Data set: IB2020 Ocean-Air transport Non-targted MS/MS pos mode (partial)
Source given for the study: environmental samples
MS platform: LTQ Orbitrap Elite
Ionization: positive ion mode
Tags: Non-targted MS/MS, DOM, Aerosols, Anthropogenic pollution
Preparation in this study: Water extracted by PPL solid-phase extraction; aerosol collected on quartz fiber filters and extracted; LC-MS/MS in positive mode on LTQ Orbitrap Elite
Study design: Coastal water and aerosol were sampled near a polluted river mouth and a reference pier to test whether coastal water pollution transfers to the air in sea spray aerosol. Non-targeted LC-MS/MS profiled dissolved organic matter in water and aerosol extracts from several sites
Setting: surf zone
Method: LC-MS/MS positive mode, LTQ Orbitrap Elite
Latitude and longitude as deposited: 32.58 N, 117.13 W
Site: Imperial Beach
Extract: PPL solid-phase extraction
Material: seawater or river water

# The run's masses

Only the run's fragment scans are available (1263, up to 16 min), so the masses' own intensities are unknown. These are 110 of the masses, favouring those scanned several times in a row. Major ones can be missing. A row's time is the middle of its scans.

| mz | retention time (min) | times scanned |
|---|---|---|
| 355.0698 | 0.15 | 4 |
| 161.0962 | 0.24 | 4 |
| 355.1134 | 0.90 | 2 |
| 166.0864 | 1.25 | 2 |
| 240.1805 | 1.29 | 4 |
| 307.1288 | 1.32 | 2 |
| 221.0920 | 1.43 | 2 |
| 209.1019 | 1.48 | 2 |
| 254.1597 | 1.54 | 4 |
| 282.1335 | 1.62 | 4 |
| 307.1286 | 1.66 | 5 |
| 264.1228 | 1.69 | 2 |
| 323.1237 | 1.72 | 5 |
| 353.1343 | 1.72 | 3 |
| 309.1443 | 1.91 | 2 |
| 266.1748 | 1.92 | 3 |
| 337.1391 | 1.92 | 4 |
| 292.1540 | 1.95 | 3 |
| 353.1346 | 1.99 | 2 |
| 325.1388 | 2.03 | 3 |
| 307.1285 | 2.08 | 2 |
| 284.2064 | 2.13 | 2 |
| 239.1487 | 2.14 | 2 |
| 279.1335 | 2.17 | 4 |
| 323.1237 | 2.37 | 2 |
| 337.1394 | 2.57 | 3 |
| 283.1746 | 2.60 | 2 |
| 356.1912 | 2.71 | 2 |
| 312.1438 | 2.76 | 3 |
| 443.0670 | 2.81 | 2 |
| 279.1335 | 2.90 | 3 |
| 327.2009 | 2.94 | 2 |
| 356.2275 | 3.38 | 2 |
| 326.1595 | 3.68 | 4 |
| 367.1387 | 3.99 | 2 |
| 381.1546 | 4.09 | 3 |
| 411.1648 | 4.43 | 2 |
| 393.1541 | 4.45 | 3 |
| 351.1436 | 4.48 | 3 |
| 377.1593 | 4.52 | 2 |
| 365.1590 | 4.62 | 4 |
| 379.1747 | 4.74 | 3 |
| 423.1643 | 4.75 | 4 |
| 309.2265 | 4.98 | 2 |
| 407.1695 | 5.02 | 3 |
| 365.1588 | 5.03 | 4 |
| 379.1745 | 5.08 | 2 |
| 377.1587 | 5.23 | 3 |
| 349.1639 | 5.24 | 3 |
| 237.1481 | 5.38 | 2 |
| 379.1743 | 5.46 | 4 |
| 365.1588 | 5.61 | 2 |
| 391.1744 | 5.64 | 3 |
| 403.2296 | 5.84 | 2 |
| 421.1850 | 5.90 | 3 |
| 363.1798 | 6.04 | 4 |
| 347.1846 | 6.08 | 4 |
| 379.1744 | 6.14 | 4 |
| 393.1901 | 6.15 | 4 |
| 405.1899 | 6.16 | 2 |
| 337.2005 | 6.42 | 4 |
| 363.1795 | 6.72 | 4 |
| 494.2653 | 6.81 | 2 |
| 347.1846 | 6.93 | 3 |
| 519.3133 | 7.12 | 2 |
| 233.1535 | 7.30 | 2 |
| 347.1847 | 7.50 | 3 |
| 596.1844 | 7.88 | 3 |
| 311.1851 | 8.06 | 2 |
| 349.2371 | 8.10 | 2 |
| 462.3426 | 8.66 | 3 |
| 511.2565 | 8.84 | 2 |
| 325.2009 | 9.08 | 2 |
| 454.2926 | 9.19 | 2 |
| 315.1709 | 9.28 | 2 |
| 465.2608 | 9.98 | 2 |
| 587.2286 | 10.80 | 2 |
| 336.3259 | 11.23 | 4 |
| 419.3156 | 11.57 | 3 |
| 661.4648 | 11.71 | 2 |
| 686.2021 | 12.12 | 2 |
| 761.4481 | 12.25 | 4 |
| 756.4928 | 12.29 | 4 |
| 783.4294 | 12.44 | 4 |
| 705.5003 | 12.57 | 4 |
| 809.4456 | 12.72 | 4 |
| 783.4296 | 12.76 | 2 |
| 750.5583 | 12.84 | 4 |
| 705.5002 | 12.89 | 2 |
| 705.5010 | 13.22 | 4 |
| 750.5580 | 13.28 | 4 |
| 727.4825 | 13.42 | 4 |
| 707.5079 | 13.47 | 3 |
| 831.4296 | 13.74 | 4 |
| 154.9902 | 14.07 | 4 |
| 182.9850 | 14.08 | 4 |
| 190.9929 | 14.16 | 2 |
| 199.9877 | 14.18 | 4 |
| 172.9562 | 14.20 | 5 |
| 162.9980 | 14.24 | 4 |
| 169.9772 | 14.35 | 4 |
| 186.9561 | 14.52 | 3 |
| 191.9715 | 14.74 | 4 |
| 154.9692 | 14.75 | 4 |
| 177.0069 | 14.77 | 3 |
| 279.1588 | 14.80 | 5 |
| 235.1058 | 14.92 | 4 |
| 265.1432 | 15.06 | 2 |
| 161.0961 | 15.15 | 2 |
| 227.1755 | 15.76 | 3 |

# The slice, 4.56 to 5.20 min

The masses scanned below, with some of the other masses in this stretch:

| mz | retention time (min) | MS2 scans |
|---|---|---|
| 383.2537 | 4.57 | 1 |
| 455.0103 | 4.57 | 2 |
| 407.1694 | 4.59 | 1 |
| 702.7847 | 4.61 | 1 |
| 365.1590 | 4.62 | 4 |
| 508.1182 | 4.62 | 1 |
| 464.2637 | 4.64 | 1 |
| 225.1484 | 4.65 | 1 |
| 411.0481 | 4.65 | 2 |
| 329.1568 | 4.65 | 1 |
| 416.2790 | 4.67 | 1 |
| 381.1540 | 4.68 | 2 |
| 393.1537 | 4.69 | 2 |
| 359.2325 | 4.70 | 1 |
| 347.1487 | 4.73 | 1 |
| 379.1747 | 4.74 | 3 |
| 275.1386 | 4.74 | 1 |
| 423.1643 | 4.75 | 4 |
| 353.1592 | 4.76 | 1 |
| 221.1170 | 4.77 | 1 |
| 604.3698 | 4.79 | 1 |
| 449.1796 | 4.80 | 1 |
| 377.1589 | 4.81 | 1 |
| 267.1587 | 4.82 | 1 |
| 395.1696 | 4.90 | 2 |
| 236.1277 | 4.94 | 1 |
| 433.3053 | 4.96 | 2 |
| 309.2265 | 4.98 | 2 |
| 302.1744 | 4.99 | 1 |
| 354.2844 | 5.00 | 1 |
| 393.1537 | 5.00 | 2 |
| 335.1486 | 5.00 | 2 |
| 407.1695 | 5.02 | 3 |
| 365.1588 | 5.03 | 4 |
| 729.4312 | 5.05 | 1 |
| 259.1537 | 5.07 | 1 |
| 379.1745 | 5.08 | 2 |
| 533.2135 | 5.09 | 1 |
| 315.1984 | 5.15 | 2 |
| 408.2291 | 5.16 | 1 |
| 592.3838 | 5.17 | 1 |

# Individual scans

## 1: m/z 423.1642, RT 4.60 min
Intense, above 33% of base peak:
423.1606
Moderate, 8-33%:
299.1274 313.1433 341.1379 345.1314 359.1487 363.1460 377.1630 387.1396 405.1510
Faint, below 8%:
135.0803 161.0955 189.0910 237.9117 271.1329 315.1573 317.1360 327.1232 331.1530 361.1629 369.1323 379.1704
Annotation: C21H27O9+; most likely C21H26O9 as [M+H]+. No structure assigned.

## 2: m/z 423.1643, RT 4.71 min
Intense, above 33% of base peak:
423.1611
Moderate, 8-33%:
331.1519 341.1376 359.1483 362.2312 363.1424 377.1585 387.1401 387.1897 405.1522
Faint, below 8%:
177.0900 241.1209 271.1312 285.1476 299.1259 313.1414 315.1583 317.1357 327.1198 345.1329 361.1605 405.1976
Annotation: Ion formula C21H27O9+; adduct and structure open. A better scan would help confirm this.
Peaks: 423.1611 precursor | 405.1522 C21H25O8+ (loss of H2O) | 377.1585 C20H25O7+ (loss of CH2O2) | 363.1424 C19H23O7+ (loss of C2H4O2) | 359.1483 C20H23O6+ (loss of CH2O2 + H2O) | 341.1376 C20H21O5+ | 331.1519 C19H23O5+ (loss of C2H4O4) | 315.1583 C19H23O4+ | 313.1414 C19H21O4+ | 299.1259 C18H19O4+ | 285.1476 C18H21O3+ | 271.1312 C17H19O3+ | 241.1209 C16H17O2+ | 177.0900 C11H13O2+

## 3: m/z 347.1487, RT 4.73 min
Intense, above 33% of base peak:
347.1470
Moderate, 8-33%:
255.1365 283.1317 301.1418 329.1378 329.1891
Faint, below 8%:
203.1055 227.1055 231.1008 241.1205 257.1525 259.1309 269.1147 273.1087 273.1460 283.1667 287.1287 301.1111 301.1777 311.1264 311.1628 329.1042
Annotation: C19H23O6+; most likely C19H22O6 as [M+H]+. No structure assigned.
Peaks: 347.1470 precursor | 329.1378 C19H21O5+ (loss of H2O) | 311.1264 C19H19O4+ (loss of 2 H2O) | 301.1418 C18H21O4+ (loss of CH2O2) | 283.1317 C18H19O3+ (loss of CH2O2 + H2O) | 259.1309 C16H19O3+ (loss of C3H4O3) | 257.1525 C17H21O2+ (loss of C2H2O4) | 255.1365 C17H19O2+ (loss of C2H4O4) | 241.1205 C16H17O2+ | 231.1008 C14H15O3+ | 227.1055 C15H15O2+ | 203.1055 C13H15O2+

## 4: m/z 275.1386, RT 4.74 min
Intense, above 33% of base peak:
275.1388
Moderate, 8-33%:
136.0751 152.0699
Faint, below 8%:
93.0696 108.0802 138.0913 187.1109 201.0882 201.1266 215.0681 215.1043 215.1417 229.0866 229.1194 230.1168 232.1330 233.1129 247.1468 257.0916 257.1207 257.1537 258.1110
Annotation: Best ion formula, uncertain: C15H19N2O3+.
Peaks: 275.1388 precursor | 258.1110 C15H16NO3+ (loss of NH3) | 232.1330 C14H18NO2+ (loss of HNCO) | 230.1168 C14H16NO2+ (loss of CH3NO) | 201.1266 C14H17O+ (loss of CH2N2O2) | 187.1109 C13H15O+ (loss of C2H4N2O2) | 152.0699 C8H10NO2+ | 138.0913 C8H12NO+ | 136.0751 C8H10NO+ | 108.0802 C7H10N+ | 93.0696 C7H9+

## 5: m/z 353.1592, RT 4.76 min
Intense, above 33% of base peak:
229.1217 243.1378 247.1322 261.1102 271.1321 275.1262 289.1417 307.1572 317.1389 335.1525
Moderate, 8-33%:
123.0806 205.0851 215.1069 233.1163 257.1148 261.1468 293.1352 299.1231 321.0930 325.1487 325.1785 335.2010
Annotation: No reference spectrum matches. Formula: undetermined. Precursor loses CH2O2 + H2O to 289.1417.

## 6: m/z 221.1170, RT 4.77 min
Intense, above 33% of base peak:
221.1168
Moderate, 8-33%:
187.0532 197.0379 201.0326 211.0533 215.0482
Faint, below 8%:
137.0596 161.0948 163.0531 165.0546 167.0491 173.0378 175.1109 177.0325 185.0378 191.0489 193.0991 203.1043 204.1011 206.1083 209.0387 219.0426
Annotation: Ion formula C13H17O3+; adduct and structure open. This ion alone may not settle the call.

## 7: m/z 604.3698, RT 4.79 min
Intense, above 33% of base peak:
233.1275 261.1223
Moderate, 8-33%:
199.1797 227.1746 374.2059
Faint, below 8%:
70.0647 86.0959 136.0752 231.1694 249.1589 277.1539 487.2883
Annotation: [M+H]+ of C31H49N5O7; a weak lead is CCC(C)C(NC(=O)C(N)Cc1ccc(O)cc1)C(=O)NC(C(=O)N1CCCC1C(=O)NC(CC(C)C)C(=O)O)C(C)C or something close to it.
Peaks: 374.2059 C20H28N3O4+ | 277.1539 C15H21N2O3+ | 261.1223 C14H17N2O3+ | 249.1589 C14H21N2O2+ | 233.1275 C13H17N2O2+ | 231.1694 C11H23N2O3+ | 227.1746 C12H23N2O2+ | 199.1797 C11H23N2O+ | 86.0959 C5H12N+ | 70.0647 C4H8N+

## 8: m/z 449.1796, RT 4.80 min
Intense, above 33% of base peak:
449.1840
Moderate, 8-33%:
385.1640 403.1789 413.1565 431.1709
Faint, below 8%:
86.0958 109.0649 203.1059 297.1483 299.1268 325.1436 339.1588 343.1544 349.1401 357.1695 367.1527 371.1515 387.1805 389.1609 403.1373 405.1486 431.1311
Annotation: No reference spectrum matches. Formula: undetermined. Precursor loses 2 H2O to 413.1565, C2H6O to 403.1373. Low-mass fragments fit 86.0958 C5H12N+.

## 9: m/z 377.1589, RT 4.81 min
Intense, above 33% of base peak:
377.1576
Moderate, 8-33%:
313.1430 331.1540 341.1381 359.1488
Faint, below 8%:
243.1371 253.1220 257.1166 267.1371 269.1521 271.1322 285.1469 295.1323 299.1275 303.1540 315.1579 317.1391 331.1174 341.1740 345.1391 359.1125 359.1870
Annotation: C20H25O7+; most likely C20H24O7 as [M+H]+. No structure assigned.

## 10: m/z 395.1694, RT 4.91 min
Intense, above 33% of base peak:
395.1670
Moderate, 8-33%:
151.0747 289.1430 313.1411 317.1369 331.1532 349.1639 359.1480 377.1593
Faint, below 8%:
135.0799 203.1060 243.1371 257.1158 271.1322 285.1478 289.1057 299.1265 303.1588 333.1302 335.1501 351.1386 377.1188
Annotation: C20H27O8+; most likely C20H26O8 as [M+H]+. No structure assigned.
Peaks: 395.1670 precursor | 359.1480 C20H23O6+ (loss of 2 H2O) | 349.1639 C19H25O6+ (loss of CH2O2) | 331.1532 C19H23O5+ (loss of CH2O2 + H2O) | 317.1369 C18H21O5+ (loss of C2H6O3) | 313.1411 C19H21O4+ | 299.1265 C18H19O4+ | 289.1430 C17H21O4+ | 289.1057 C16H17O5+ | 285.1478 C18H21O3+ | 271.1322 C17H19O3+ | 257.1158 C16H17O3+ | 243.1371 C16H19O2+ | 203.1060 C13H15O2+ | 151.0747 C9H11O2+ | 135.0799 C9H11O+

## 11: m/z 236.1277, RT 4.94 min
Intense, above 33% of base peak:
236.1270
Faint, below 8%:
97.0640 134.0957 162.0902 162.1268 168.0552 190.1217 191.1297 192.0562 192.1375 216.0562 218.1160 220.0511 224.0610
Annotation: C13H18NO3+; most likely C13H17NO3 as [M+H]+. No structure assigned.
Peaks: 236.1270 precursor | 218.1160 C13H16NO2+ (loss of H2O) | 192.1375 C12H18NO+ (loss of CO2) | 191.1297 C12H17NO+• | 190.1217 C12H16NO+ (loss of CH2O2) | 168.0552 C12H8O+• | 162.1268 C11H16N+ (loss of C2H2O3) | 162.0902 C10H12NO+ (loss of C3H6O2) | 134.0957 C9H12N+ | 97.0640 C6H9O+

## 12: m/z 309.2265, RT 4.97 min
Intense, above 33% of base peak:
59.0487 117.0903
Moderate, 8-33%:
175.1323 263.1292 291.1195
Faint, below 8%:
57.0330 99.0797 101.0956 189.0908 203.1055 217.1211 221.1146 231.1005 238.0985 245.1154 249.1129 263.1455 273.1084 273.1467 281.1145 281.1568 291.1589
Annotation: C15H33O6+; most likely C15H32O6 as [M+H]+. No structure assigned. A better scan would help confirm this.
Peaks: 175.1323 C9H19O3+ | 117.0903 C6H13O2+ | 99.0797 C6H11O+ | 59.0487 C3H7O+ | 57.0330 C3H5O+

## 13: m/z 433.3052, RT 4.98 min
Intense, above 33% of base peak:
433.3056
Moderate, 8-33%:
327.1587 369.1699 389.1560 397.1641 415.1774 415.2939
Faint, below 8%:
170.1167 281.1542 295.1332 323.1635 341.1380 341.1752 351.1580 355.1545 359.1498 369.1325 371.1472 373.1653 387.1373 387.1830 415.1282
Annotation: Best ion formula, uncertain: C25H41N2O4+. A better scan would help confirm this.

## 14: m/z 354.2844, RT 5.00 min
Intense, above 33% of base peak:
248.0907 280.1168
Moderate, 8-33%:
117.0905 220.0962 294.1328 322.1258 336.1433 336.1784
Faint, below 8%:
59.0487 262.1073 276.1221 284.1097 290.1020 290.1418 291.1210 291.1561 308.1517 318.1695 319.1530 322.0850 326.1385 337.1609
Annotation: Ion formula C17H40NO6+; adduct and structure open. A better scan would help confirm this. Some main peaks are unassigned, so the spectrum may be mixed.

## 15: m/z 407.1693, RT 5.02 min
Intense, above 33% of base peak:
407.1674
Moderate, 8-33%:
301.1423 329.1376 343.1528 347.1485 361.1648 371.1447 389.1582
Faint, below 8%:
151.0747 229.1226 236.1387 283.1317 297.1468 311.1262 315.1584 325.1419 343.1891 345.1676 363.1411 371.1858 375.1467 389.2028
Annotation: C21H27O8+; most likely C21H26O8 as [M+H]+. No structure assigned.
Peaks: 407.1674 precursor | 389.1582 C21H25O7+ (loss of H2O) | 363.1411 C19H23O7+ (loss of C2H4O) | 345.1676 C20H25O5+ (loss of CH2O3) | 343.1528 C20H23O5+ (loss of CH2O2 + H2O) | 329.1376 C19H21O5+ (loss of C2H6O3) | 325.1419 C20H21O4+ | 315.1584 C19H23O4+ (loss of C2H4O4) | 311.1262 C19H19O4+ | 301.1423 C18H21O4+ | 297.1468 C19H21O3+ | 283.1317 C18H19O3+ | 236.1387 C14H20O3+• | 151.0747 C9H11O2+

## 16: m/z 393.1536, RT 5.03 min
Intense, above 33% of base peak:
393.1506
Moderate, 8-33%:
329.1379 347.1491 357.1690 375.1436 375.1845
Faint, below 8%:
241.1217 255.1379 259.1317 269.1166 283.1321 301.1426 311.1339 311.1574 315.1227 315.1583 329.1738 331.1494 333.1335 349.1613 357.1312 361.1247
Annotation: Ion formula C20H25O8+; adduct and structure open.

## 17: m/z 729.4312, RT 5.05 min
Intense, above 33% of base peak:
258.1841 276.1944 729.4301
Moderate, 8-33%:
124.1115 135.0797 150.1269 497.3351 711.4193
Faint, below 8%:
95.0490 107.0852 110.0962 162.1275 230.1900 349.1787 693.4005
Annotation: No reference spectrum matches. Ranked ion formulas (unconfirmed): C40H61N2O10+ 0.69. Top candidate: [M+H]+ of C40H60N2O10. Assuming C40H61N2O10+: assigned product ions: 711.4193 C40H59N2O9+, 497.3351 C30H45N2O4+, 276.1944 C17H26NO2+, 258.1841 C17H24NO+, 230.1900 C16H24N+, 150.1269 C10H16N+, 135.0797 C9H11O+, 124.1115 C8H14N+. Precursor loses H2O to 711.4193.

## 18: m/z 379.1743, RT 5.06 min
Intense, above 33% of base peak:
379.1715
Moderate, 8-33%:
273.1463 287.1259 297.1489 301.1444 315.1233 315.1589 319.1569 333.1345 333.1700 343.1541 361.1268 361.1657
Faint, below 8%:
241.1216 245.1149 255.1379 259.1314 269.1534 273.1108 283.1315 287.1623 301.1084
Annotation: C20H27O7+; most likely C20H26O7 as [M+H]+. No structure assigned.

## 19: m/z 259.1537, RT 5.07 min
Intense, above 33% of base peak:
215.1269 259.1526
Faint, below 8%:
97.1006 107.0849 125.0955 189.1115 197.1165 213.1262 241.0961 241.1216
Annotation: C13H23O5+; most likely C13H22O5 as [M+H]+. No structure assigned.
Peaks: 259.1526 precursor | 215.1269 C11H19O4+ (loss of C2H4O) | 197.1165 C11H17O3+ (loss of C2H6O2) | 125.0955 C8H13O+ | 97.1006 C7H13+
Ranked candidates: 1,4,7-trioxacyclohexadecane-8,16-dione, O=C1CCCCCCCC(=O)OCCOCCO1 as [M+H]+ (54%) | 9-[2-(2-hydroxyethoxy)ethoxy]-9-oxononanoic acid, O=C(O)CCCCCCCC(=O)OCCOCCO as [M+H-H2O]+ (5%) | bis(2-hydroxyethyl) nonanedioate, O=C(CCCCCCCC(=O)OCCO)OCCO as [M+H-H2O]+ (4%) | other (37%)

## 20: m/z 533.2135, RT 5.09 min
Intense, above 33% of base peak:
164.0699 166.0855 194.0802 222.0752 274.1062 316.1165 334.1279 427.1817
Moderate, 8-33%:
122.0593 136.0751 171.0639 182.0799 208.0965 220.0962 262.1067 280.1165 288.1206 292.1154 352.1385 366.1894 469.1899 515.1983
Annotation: C26H33N2O10+; most likely C26H32N2O10 as [M+H]+. No structure assigned. Likely class: Carboxylic acids and derivatives.
Peaks: 427.1817 C20H29NO9+• | 366.1894 C19H28NO6+ | 352.1385 C17H22NO7+ | 334.1279 C17H20NO6+ | 316.1165 C17H18NO5+ | 280.1165 C14H18NO5+ | 274.1062 C15H16NO4+ | 262.1067 C14H16NO4+ | 222.0752 C11H12NO4+ | 220.0962 C12H14NO3+ | 208.0965 C11H14NO3+ | 194.0802 C10H12NO3+ | 182.0799 C9H12NO3+ | 171.0639 C8H11O4+ | 166.0855 C9H12NO2+ | 164.0699 C9H10NO2+ | 136.0751 C8H10NO+ | 122.0593 C7H8NO+
Ranked candidates for C26H32N2O10 [M+H]+: COC(=O)CN(CC(=O)OC)c1ccccc1OCCOc1ccccc1N(CC(=O)OC)CC(=O)OC (41%) | other (59%)

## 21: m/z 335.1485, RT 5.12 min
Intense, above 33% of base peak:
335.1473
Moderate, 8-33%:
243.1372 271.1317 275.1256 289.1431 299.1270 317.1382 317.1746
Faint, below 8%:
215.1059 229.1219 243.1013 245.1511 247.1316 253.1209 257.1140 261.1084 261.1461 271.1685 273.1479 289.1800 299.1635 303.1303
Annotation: C18H23O6+; most likely C18H22O6 as [M+H]+. No structure assigned.
Peaks: 335.1473 precursor | 299.1270 C18H19O4+ (loss of 2 H2O) | 289.1431 C17H21O4+ (loss of CH2O2) | 275.1256 C16H19O4+ (loss of C2H4O2) | 273.1479 C17H21O3+ (loss of CH2O3) | 271.1317 C17H19O3+ (loss of CH2O2 + H2O) | 253.1209 C17H17O2+ | 247.1316 C15H19O3+ (loss of C3H4O3) | 243.1372 C16H19O2+ (loss of C2H4O4) | 243.1013 C15H15O3+ (loss of C3H8O3) | 229.1219 C15H17O2+ | 215.1059 C14H15O2+

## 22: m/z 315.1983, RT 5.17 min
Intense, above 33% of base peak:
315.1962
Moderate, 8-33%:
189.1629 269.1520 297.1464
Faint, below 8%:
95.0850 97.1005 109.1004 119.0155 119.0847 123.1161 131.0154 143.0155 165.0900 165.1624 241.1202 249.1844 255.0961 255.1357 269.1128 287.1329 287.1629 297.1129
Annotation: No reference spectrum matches. Formula: undetermined. Low-mass fragments fit 123.1161 C9H15+, 109.1004 C8H13+, 97.1005 C7H13+, 95.0850 C7H11+.

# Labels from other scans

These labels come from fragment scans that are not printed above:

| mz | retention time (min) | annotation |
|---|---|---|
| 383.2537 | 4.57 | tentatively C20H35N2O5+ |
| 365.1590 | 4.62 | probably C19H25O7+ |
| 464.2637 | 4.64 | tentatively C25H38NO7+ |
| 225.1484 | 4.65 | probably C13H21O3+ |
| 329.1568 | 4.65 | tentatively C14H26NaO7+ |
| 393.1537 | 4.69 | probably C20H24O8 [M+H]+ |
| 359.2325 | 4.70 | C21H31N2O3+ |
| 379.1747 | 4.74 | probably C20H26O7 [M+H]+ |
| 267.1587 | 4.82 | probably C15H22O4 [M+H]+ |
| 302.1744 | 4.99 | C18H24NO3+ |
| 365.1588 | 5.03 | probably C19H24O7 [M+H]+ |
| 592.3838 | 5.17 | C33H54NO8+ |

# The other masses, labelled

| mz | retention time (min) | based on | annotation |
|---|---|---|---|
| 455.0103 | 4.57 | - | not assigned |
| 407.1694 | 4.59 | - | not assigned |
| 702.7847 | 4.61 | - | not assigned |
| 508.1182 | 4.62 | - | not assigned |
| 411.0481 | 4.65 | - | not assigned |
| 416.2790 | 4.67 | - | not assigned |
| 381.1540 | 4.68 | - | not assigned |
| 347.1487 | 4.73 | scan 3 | probably C19H22O6 [M+H]+ |
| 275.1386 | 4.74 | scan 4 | tentatively C15H19N2O3+ |
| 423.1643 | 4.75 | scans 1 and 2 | probably C21H26O9 [M+H]+ |
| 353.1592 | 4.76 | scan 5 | not assigned |
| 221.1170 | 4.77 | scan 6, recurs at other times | probably C13H17O3+ (perhaps background, or a peak's tail) |
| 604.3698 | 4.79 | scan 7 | tentatively CCC(C)C(NC(=O)C(N)Cc1ccc(O)cc1)C(=O)NC(C(=O)N1CCCC1C(=O)NC(CC(C)C)C(=O)O)C(C)C or an isomer, C31H49N5O7 [M+H]+ |
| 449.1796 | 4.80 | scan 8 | not assigned |
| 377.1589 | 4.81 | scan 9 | probably C20H24O7 [M+H]+ |
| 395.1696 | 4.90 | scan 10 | probably C20H26O8 [M+H]+ |
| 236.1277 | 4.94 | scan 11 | probably C13H17NO3 [M+H]+ |
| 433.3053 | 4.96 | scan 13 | tentatively C25H41N2O4+ |
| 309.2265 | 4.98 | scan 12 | probably C15H32O6 [M+H]+ |
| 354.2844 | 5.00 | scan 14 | probably C17H40NO6+ (the spectrum may be mixed) |
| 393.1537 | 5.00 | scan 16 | probably C20H25O8+ |
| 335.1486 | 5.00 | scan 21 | probably C18H22O6 [M+H]+ |
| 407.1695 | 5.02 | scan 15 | probably C21H26O8 [M+H]+ |
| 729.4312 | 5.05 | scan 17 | not assigned |
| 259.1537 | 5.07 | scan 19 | probably C13H22O5 [M+H]+ |
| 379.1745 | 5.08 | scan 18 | probably C20H26O7 [M+H]+ |
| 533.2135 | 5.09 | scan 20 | probably C26H32N2O10 [M+H]+ |
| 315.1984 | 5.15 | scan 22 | not assigned |
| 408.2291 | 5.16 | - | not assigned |